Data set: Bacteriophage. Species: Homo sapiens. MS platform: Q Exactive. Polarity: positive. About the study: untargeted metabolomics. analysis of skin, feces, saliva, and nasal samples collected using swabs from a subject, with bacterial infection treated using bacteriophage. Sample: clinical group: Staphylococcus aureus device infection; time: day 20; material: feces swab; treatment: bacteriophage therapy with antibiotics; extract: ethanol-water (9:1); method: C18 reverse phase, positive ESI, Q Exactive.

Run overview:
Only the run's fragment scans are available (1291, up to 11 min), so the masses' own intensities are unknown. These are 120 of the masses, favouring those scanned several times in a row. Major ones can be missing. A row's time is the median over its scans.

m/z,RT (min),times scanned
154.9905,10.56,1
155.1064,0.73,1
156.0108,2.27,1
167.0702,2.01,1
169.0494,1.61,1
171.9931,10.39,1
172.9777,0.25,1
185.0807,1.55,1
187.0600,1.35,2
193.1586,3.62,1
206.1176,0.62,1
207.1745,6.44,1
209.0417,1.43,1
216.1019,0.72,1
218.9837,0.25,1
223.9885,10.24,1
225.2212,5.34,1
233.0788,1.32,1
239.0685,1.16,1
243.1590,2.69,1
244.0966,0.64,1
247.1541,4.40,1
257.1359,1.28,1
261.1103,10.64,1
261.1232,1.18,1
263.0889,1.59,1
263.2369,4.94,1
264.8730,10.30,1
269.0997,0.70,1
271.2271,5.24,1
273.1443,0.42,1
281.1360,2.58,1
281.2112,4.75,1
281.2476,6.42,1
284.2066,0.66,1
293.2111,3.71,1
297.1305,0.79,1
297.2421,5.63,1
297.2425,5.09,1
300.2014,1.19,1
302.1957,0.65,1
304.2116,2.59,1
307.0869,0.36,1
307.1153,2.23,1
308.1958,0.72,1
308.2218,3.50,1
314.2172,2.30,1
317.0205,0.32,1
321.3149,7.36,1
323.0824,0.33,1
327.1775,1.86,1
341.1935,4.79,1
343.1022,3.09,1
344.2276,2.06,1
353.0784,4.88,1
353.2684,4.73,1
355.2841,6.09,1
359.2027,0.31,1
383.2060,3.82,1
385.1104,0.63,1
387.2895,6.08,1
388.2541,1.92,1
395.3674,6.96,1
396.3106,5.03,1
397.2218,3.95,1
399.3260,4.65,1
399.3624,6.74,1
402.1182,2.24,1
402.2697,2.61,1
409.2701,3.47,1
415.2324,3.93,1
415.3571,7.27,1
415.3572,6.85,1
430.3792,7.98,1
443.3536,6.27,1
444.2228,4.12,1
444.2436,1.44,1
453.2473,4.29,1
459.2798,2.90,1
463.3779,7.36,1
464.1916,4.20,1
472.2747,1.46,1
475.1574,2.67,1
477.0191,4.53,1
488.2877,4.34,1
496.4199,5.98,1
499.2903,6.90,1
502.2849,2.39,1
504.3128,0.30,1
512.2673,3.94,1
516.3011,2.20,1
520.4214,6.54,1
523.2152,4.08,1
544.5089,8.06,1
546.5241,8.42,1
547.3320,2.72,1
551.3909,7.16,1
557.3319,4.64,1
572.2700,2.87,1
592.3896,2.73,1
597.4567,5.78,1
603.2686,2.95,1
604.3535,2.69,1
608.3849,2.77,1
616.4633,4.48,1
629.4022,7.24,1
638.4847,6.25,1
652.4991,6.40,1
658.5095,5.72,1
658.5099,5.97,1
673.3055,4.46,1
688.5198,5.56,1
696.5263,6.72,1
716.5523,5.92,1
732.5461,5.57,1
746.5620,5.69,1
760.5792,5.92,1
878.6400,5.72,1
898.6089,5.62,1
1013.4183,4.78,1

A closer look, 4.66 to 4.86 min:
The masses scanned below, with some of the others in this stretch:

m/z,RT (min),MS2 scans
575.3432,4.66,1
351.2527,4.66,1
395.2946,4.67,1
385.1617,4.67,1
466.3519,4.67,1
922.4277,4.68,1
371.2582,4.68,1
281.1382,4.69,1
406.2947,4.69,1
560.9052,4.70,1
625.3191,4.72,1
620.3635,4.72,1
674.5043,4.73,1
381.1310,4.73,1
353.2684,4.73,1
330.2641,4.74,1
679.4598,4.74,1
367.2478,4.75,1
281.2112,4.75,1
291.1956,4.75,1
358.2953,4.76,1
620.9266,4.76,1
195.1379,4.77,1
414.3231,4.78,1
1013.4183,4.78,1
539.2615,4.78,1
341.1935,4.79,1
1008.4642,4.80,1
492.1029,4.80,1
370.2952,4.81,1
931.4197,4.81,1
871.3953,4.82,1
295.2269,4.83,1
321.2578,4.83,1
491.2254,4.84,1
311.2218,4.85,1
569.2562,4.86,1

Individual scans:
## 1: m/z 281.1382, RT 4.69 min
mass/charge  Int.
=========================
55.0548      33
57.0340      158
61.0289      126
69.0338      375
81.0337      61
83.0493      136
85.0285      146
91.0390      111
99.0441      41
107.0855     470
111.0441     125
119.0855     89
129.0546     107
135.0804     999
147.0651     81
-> Ion formula C15H21O5+; adduct and structure open. Estimated probability 1.00.
Annotated peaks:
- 147.0651: C6H11O4+ (C9H10O lost)
- 135.0804: C9H11O+ (C6H10O4 lost)
- 129.0546: C6H9O3+ (C9H12O2 lost)
- 119.0855: C9H11+ (C6H10O5 lost)
- 111.0441: C6H7O2+ (C9H14O3 lost)
- 107.0855: C8H11+ (C7H10O5 lost)
- 99.0441: C5H7O2+ (C10H14O3 lost)
- 91.0390: C3H7O3+ (C12H14O2 lost)
- 85.0285: C4H5O2+ (C11H16O3 lost)
- 83.0493: C5H7O+ (C10H14O4 lost)
- 81.0337: C5H5O+
- 69.0338: C4H5O+
- 61.0289: C2H5O2+
- 57.0340: C3H5O+
Possible structures for C15H22O6 [M+H-H2O]+ (probability):
- Cc1ccc(C2OC(CO)C(O)C(C(O)CO)O2)cc1C, p=0.27
- Cc1ccc(C2OCC(O)C(C(O)C(O)CO)O2)cc1C, p=0.09
- Cc1ccc(C2OCC(O)C(C(O)C(O)CO)O2)c(C)c1, p=0.07
- something else, p=0.57

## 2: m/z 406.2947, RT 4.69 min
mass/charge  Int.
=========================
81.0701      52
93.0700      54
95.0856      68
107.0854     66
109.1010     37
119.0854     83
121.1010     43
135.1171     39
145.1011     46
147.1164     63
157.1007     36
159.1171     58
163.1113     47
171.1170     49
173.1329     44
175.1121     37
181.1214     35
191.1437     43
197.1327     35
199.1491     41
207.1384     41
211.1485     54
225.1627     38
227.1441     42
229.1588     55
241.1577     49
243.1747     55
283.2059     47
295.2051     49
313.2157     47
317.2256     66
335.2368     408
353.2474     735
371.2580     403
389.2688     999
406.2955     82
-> Ion formula C24H40NO4+; adduct and structure open. Estimated probability 0.99. Likely class: Steroids and steroid derivatives.
Annotated peaks:
- 406.2955: precursor
- 389.2688: C24H37O4+ (NH3 lost)
- 371.2580: C24H35O3+ (H2O + NH3 lost)
- 353.2474: C24H33O2+ (2 H2O + NH3 lost)
- 335.2368: C24H31O+
- 317.2256: C24H29+
- 313.2157: C21H29O2+
- 295.2051: C21H27O+
- 243.1747: C17H23O+ (C7H17NO3 lost)
- 229.1588: C16H21O+ (C8H19NO3 lost)
- 211.1485: C16H19+
- 207.1384: C13H19O2+ (C11H21NO2 lost)
- 199.1491: C15H19+
- 191.1437: C13H19O+
- 173.1329: C13H17+
- 171.1170: C13H15+
- 163.1113: C11H15O+
- 159.1171: C12H15+
- 147.1164: C11H15+
- 145.1011: C11H13+
- 121.1010: C9H13+
- 119.0854: C9H11+
- 107.0854: C8H11+
- 95.0856: C7H11+
- 93.0700: C7H9+
- 81.0701: C6H9+

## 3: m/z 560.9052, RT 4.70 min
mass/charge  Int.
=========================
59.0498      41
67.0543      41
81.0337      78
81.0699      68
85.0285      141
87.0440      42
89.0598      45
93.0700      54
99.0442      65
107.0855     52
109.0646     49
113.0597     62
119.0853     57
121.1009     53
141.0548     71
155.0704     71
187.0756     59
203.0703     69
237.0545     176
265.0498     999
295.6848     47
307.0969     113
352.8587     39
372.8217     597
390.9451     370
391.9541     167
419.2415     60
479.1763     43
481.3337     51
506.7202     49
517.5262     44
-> By mass alone: 155.0704 C8H11O3+, 141.0548 C7H9O3+, 121.1009 C9H13+, 119.0853 C9H11+, 113.0597 C6H9O2+, 107.0855 C8H11+, 99.0442 C5H7O2+, 93.0700 C7H9+, 85.0285 C4H5O2+, 81.0699 C6H9+, 81.0337 C5H5O+.

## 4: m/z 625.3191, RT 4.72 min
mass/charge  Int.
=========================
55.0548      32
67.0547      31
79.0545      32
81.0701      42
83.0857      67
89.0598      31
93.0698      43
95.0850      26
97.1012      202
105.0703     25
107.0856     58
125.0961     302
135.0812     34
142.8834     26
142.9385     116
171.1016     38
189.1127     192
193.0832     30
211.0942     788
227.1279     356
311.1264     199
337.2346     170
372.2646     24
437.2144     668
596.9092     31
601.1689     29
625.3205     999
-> Tentative composition C30H50NaO12+.
Annotated peaks:
- 625.3205: precursor
- 437.2144: C21H34NaO8+ (C9H16O4 lost)
- 337.2346: C18H34NaO4+
- 227.1279: C12H19O4+
- 211.0942: C9H16NaO4+
- 189.1127: C9H17O4+
- 171.1016: C9H15O3+
- 135.0812: C9H11O+
- 125.0961: C8H13O+
- 107.0856: C8H11+
- 97.1012: C7H13+
- 93.0698: C7H9+
- 83.0857: C6H11+
- 81.0701: C6H9+
- 79.0545: C6H7+
- 55.0548: C4H7+

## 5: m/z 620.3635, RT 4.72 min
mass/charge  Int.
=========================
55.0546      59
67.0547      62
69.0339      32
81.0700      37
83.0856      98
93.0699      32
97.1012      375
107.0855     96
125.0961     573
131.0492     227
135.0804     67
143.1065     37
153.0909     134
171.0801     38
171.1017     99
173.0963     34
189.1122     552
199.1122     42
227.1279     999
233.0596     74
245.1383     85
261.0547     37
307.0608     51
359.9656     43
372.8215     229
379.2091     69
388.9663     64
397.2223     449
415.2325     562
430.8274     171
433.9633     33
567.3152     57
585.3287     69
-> Tentative composition C30H54NO12+.
Annotated peaks:
- 585.3287: C30H49O11+ (H2O + NH3 lost)
- 567.3152: C30H47O10+ (2 H2O + NH3 lost)
- 415.2325: C21H35O8+
- 397.2223: C21H33O7+
- 307.0608: C18H11O5+
- 245.1383: C12H21O5+
- 233.0596: C16H9O2+
- 227.1279: C12H19O4+
- 199.1122: C14H15O+
- 189.1122: C9H17O4+
- 171.1017: C9H15O3+
- 153.0909: C9H13O2+
- 135.0804: C9H11O+
- 131.0492: C9H7O+
- 125.0961: C8H13O+
- 107.0855: C8H11+
- 97.1012: C7H13+
- 83.0856: C6H11+
- 67.0547: C5H7+
- 55.0546: C4H7+

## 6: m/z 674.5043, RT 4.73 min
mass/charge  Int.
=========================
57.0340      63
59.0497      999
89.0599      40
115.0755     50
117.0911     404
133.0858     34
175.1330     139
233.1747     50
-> [M+NH4]+ of C33H68O12: PPG (11), CC(O)COC(C)COC(C)COC(C)COC(C)COC(C)COC(C)COC(C)COC(C)COC(C)COC(C)CO. Estimated probability 0.94. Likely class: Organooxygen compounds.
Annotated peaks:
- 233.1747: C12H25O4+
- 175.1330: C9H19O3+
- 117.0911: C6H13O2+
- 115.0755: C6H11O2+
- 89.0599: C4H9O2+ (piece *COC(C)CO)
- 59.0497: C3H7O+
- 57.0340: C3H5O+
Possible structures for C33H68O12 [M+NH4]+ (probability):
- PPG (11), CC(O)COC(C)COC(C)COC(C)COC(C)COC(C)COC(C)COC(C)COC(C)COC(C)COC(C)CO, p=0.94
- something else, p=0.06

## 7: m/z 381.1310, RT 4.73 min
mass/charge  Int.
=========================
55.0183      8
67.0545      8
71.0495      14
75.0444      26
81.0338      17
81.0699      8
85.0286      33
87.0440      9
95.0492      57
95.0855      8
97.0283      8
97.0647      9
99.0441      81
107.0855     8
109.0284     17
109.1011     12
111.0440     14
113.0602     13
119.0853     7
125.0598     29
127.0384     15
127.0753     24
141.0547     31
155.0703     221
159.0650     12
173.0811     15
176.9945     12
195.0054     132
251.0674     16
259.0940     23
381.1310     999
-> Tentative composition C20H22NaO6+. This scan alone may not settle the call. Estimated probability 0.86.
Annotated peaks:
- 381.1310: precursor
- 259.0940: C13H16NaO4+ (C7H6O2 lost)
- 251.0674: C14H12NaO3+ (C6H10O3 lost)
- 173.0811: C8H13O4+
- 159.0650: C7H11O4+
- 155.0703: C8H11O3+
- 141.0547: C7H9O3+
- 127.0753: C7H11O2+
- 127.0384: C6H7O3+
- 125.0598: C7H9O2+
- 113.0602: C6H9O2+
- 111.0440: C6H7O2+
- 109.1011: C8H13+
- 109.0284: C6H5O2+
- 99.0441: C5H7O2+
- 97.0647: C6H9O+
- 95.0492: C6H7O+
- 87.0440: C4H7O2+
- 85.0286: C4H5O2+
- 81.0338: C5H5O+
- 75.0444: C3H7O2+
- 71.0495: C4H7O+

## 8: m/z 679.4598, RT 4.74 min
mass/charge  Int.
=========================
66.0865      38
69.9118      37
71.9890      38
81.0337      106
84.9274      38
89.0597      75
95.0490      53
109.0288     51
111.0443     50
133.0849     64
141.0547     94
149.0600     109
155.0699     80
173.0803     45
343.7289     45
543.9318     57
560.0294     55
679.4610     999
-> Elutes with scan 6, and the two masses fit one molecule, C33H68O12, as [M+NH4]+ there and [M+Na]+ here. Likely PPG (11), CC(O)COC(C)COC(C)COC(C)COC(C)COC(C)COC(C)COC(C)COC(C)COC(C)COC(C)CO (C33H68O12, [M+Na]+). Estimated probability 0.88. Likely class: Organooxygen compounds. This ion alone may not settle the call.
Annotated peaks:
- 679.4610: precursor
- 173.0803: C8H13O4+
- 155.0699: C8H11O3+
- 149.0600: C9H9O2+
- 141.0547: C7H9O3+
- 111.0443: C6H7O2+
- 109.0288: C6H5O2+
- 95.0490: C6H7O+
- 89.0597: C4H9O2+ (piece *COC(C)CO)
- 81.0337: C5H5O+

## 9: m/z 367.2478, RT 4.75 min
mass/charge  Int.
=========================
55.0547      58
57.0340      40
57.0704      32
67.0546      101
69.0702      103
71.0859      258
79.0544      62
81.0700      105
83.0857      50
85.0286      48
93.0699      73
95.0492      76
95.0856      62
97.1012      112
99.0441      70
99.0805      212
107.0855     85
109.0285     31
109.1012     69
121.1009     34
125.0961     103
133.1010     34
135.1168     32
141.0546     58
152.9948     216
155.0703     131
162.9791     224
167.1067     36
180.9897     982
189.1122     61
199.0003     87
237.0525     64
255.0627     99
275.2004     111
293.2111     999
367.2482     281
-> Tentative composition C21H35O5+. Estimated probability 0.54.
Annotated peaks:
- 367.2482: precursor
- 293.2111: C18H29O3+ (C3H6O2 lost)
- 275.2004: C18H27O2+ (C3H8O3 lost)
- 189.1122: C9H17O4+ (C12H18O lost)
- 155.0703: C8H11O3+
- 141.0546: C7H9O3+
- 125.0961: C8H13O+
- 109.1012: C8H13+
- 107.0855: C8H11+
- 99.0805: C6H11O+
- 99.0441: C5H7O2+
- 97.1012: C7H13+
- 95.0856: C7H11+
- 95.0492: C6H7O+
- 93.0699: C7H9+
- 85.0286: C4H5O2+
- 83.0857: C6H11+
- 81.0700: C6H9+
- 79.0544: C6H7+
- 71.0859: C5H11+
- 69.0702: C5H9+
- 67.0546: C5H7+
- 57.0340: C3H5O+
- 55.0547: C4H7+

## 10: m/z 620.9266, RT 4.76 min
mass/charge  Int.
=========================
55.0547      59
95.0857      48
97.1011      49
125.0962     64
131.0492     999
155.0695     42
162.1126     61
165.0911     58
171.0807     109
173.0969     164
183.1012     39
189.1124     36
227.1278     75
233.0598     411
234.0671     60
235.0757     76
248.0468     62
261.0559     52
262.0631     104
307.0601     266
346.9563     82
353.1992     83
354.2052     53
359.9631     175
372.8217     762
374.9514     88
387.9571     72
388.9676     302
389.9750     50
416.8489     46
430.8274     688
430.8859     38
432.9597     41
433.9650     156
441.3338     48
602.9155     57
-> By mass alone: 165.0911 C10H13O2+, 162.1126 C7H16NO3+, 125.0962 C8H13O+, 55.0547 C4H7+.

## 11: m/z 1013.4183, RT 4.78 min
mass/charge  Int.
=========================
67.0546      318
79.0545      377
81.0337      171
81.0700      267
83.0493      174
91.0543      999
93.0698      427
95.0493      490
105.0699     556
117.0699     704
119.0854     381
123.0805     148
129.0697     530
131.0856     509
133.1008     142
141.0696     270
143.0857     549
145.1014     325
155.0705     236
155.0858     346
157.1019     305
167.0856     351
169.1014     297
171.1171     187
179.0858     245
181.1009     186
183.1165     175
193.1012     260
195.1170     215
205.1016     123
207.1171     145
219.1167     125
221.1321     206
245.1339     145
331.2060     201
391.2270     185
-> By mass alone: 171.1171 C13H15+, 169.1014 C13H13+, 155.0858 C12H11+, 155.0705 C8H11O3+, 145.1014 C11H13+, 143.0857 C11H11+, 141.0696 C11H9+, 133.1008 C10H13+, 131.0856 C10H11+, 129.0697 C10H9+, 123.0805 C8H11O+, 119.0854 C9H11+, 117.0699 C9H9+, 105.0699 C8H9+, 95.0493 C6H7O+, 93.0698 C7H9+, 91.0543 C7H7+, 83.0493 C5H7O+, 81.0700 C6H9+, 81.0337 C5H5O+, 79.0545 C6H7+, 67.0546 C5H7+.

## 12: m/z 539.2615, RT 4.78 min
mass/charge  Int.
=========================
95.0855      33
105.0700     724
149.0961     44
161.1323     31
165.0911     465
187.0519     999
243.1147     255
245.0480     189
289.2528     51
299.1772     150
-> By mass alone: 165.0911 C10H13O2+, 105.0700 C8H9+. Formula candidates: C29H40NaO8+, score 0.35.

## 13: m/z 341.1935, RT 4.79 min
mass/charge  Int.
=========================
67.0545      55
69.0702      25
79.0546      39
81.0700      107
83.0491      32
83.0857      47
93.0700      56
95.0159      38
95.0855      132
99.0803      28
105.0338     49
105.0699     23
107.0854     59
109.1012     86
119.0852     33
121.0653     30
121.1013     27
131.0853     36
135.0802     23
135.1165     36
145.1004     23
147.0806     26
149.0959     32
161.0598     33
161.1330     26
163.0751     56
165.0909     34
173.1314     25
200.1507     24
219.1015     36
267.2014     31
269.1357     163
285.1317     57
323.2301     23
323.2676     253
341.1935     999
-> Tentative composition C16H30NaO6+. This scan alone may not settle the call. Estimated probability 0.73.
Annotated peaks:
- 341.1935: precursor
- 285.1317: C12H22NaO6+ (C4H8 lost)
- 269.1357: C12H22NaO5+ (C4H8O lost)
- 165.0909: C10H13O2+
- 163.0751: C10H11O2+
- 161.1330: C12H17+
- 161.0598: C10H9O2+
- 149.0959: C10H13O+
- 147.0806: C10H11O+
- 145.1004: C11H13+
- 135.1165: C10H15+
- 135.0802: C9H11O+
- 131.0853: C10H11+
- 121.1013: C9H13+
- 121.0653: C8H9O+
- 119.0852: C9H11+
- 109.1012: C8H13+
- 107.0854: C8H11+
- 105.0699: C8H9+
- 105.0338: C7H5O+
- 99.0803: C6H11O+
- 95.0855: C7H11+
- 93.0700: C7H9+
- 83.0857: C6H11+
- 83.0491: C5H7O+
- 81.0700: C6H9+
- 79.0546: C6H7+
- 69.0702: C5H9+
- 67.0545: C5H7+

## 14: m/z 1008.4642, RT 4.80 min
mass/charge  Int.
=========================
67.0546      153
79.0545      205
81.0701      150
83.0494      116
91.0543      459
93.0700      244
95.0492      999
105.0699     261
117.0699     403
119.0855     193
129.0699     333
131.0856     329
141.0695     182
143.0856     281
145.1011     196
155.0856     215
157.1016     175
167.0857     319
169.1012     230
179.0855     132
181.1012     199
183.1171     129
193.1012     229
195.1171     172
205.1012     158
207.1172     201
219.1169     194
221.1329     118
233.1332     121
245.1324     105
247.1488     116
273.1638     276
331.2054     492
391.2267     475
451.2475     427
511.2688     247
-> By mass alone: 169.1012 C13H13+, 157.1016 C12H13+, 155.0856 C12H11+, 145.1011 C11H13+, 143.0856 C11H11+, 141.0695 C11H9+, 131.0856 C10H11+, 129.0699 C10H9+, 119.0855 C9H11+, 117.0699 C9H9+, 105.0699 C8H9+, 95.0492 C6H7O+, 93.0700 C7H9+, 91.0543 C7H7+, 83.0494 C5H7O+, 81.0701 C6H9+, 79.0545 C6H7+, 67.0546 C5H7+.

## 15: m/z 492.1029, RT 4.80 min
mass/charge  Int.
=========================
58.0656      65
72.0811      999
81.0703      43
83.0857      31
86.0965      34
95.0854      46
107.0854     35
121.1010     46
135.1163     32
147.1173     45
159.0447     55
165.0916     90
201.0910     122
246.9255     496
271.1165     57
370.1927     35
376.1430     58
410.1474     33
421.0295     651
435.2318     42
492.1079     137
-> By mass alone: 165.0916 C10H13O2+, 72.0811 C4H10N+, 58.0656 C3H8N+.

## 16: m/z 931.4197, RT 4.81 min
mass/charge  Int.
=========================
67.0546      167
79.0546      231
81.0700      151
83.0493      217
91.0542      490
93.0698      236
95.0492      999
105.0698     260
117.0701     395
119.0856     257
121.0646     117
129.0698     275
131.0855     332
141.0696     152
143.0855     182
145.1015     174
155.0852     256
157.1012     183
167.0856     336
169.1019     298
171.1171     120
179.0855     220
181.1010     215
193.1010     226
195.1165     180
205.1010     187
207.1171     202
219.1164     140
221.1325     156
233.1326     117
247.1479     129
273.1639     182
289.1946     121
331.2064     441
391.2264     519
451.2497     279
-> By mass alone: 171.1171 C13H15+, 157.1012 C12H13+, 155.0852 C12H11+, 145.1015 C11H13+, 143.0855 C11H11+, 141.0696 C11H9+, 131.0855 C10H11+, 129.0698 C10H9+, 121.0646 C8H9O+, 119.0856 C9H11+, 117.0701 C9H9+, 105.0698 C8H9+, 95.0492 C6H7O+, 93.0698 C7H9+, 91.0542 C7H7+, 83.0493 C5H7O+, 81.0700 C6H9+, 79.0546 C6H7+, 67.0546 C5H7+.

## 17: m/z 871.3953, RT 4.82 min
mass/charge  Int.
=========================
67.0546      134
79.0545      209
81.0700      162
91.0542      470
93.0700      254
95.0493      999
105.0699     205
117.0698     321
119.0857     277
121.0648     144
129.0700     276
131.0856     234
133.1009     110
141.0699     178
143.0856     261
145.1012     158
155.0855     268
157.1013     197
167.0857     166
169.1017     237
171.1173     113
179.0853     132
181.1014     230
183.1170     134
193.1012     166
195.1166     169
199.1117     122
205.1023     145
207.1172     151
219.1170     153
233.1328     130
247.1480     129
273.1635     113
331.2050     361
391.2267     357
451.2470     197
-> By mass alone: 171.1173 C13H15+, 169.1017 C13H13+, 157.1013 C12H13+, 155.0855 C12H11+, 145.1012 C11H13+, 143.0856 C11H11+, 141.0699 C11H9+, 133.1009 C10H13+, 131.0856 C10H11+, 129.0700 C10H9+, 121.0648 C8H9O+, 119.0857 C9H11+, 117.0698 C9H9+, 105.0699 C8H9+, 95.0493 C6H7O+, 93.0700 C7H9+, 91.0542 C7H7+, 81.0700 C6H9+, 79.0545 C6H7+, 67.0546 C5H7+.

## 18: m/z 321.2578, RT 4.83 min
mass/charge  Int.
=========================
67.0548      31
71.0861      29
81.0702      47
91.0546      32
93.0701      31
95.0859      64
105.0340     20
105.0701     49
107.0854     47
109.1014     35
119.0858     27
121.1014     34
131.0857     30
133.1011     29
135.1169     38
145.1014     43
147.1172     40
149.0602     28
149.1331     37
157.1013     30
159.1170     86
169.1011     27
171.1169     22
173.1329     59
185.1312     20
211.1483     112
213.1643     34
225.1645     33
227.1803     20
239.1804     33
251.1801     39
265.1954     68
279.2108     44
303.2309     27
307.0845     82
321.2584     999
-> Tentative composition C24H33+. Estimated probability 0.87.
Annotated peaks:
- 321.2584: precursor
- 279.2108: C21H27+ (C3H6 lost)
- 265.1954: C20H25+ (C4H8 lost)
- 251.1801: C19H23+ (C5H10 lost)
- 239.1804: C18H23+ (C6H10 lost)
- 227.1803: C17H23+ (C7H10 lost)
- 225.1645: C17H21+ (C7H12 lost)
- 213.1643: C16H21+ (C8H12 lost)
- 211.1483: C16H19+ (C8H14 lost)
- 173.1329: C13H17+ (C11H16 lost)
- 171.1169: C13H15+ (C11H18 lost)
- 169.1011: C13H13+ (C11H20 lost)
- 159.1170: C12H15+ (C12H18 lost)
- 157.1013: C12H13+ (C12H20 lost)
- 149.1331: C11H17+ (C13H16 lost)
- 147.1172: C11H15+ (C13H18 lost)
- 145.1014: C11H13+ (C13H20 lost)
- 135.1169: C10H15+ (C14H18 lost)
- 133.1011: C10H13+ (C14H20 lost)
- 131.0857: C10H11+ (C14H22 lost)
- 121.1014: C9H13+
- 119.0858: C9H11+
- 109.1014: C8H13+
- 107.0854: C8H11+
- 105.0701: C8H9+
- 95.0859: C7H11+
- 93.0701: C7H9+
- 91.0546: C7H7+
- 81.0702: C6H9+
- 71.0861: C5H11+
- 67.0548: C5H7+

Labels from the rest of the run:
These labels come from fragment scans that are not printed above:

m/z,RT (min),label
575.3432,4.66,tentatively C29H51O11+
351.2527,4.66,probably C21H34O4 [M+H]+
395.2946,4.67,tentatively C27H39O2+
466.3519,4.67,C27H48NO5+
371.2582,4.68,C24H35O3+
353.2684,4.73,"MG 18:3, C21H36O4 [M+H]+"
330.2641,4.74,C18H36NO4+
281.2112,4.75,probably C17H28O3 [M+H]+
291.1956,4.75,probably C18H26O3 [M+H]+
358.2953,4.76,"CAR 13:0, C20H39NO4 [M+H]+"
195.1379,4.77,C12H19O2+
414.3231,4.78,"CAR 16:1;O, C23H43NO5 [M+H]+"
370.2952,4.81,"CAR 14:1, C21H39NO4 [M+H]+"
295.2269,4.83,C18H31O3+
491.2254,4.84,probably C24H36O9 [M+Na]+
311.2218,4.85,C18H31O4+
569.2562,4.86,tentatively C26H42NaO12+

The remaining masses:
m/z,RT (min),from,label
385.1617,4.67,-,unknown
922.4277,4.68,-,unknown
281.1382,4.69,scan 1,C15H21O5+
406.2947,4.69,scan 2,C24H40NO4+
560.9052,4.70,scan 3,unknown
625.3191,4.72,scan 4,tentatively C30H50NaO12+
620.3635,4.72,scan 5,tentatively C30H54NO12+
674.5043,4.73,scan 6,"PPG (11), C33H68O12 [M+NH4]+, usually a lab contaminant"
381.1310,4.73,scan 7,tentatively C20H22NaO6+
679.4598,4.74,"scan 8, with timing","probably [M+Na]+ of the molecule that gives 674.5043 (PPG (11)), usually a lab contaminant"
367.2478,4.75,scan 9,tentatively C21H35O5+
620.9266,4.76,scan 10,unknown
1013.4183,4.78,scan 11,unknown
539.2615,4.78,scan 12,unknown
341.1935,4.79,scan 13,tentatively C16H30NaO6+
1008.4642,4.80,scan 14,unknown
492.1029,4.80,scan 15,unknown
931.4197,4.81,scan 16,unknown
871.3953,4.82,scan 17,unknown
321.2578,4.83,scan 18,tentatively C24H33+

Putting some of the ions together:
- At 4.73 min, 2 masses probably come from one molecule, PPG (11) (C33H68O12), usually a lab contaminant: 674.5043 [M+NH4]+ and 679.4598 [M+Na]+.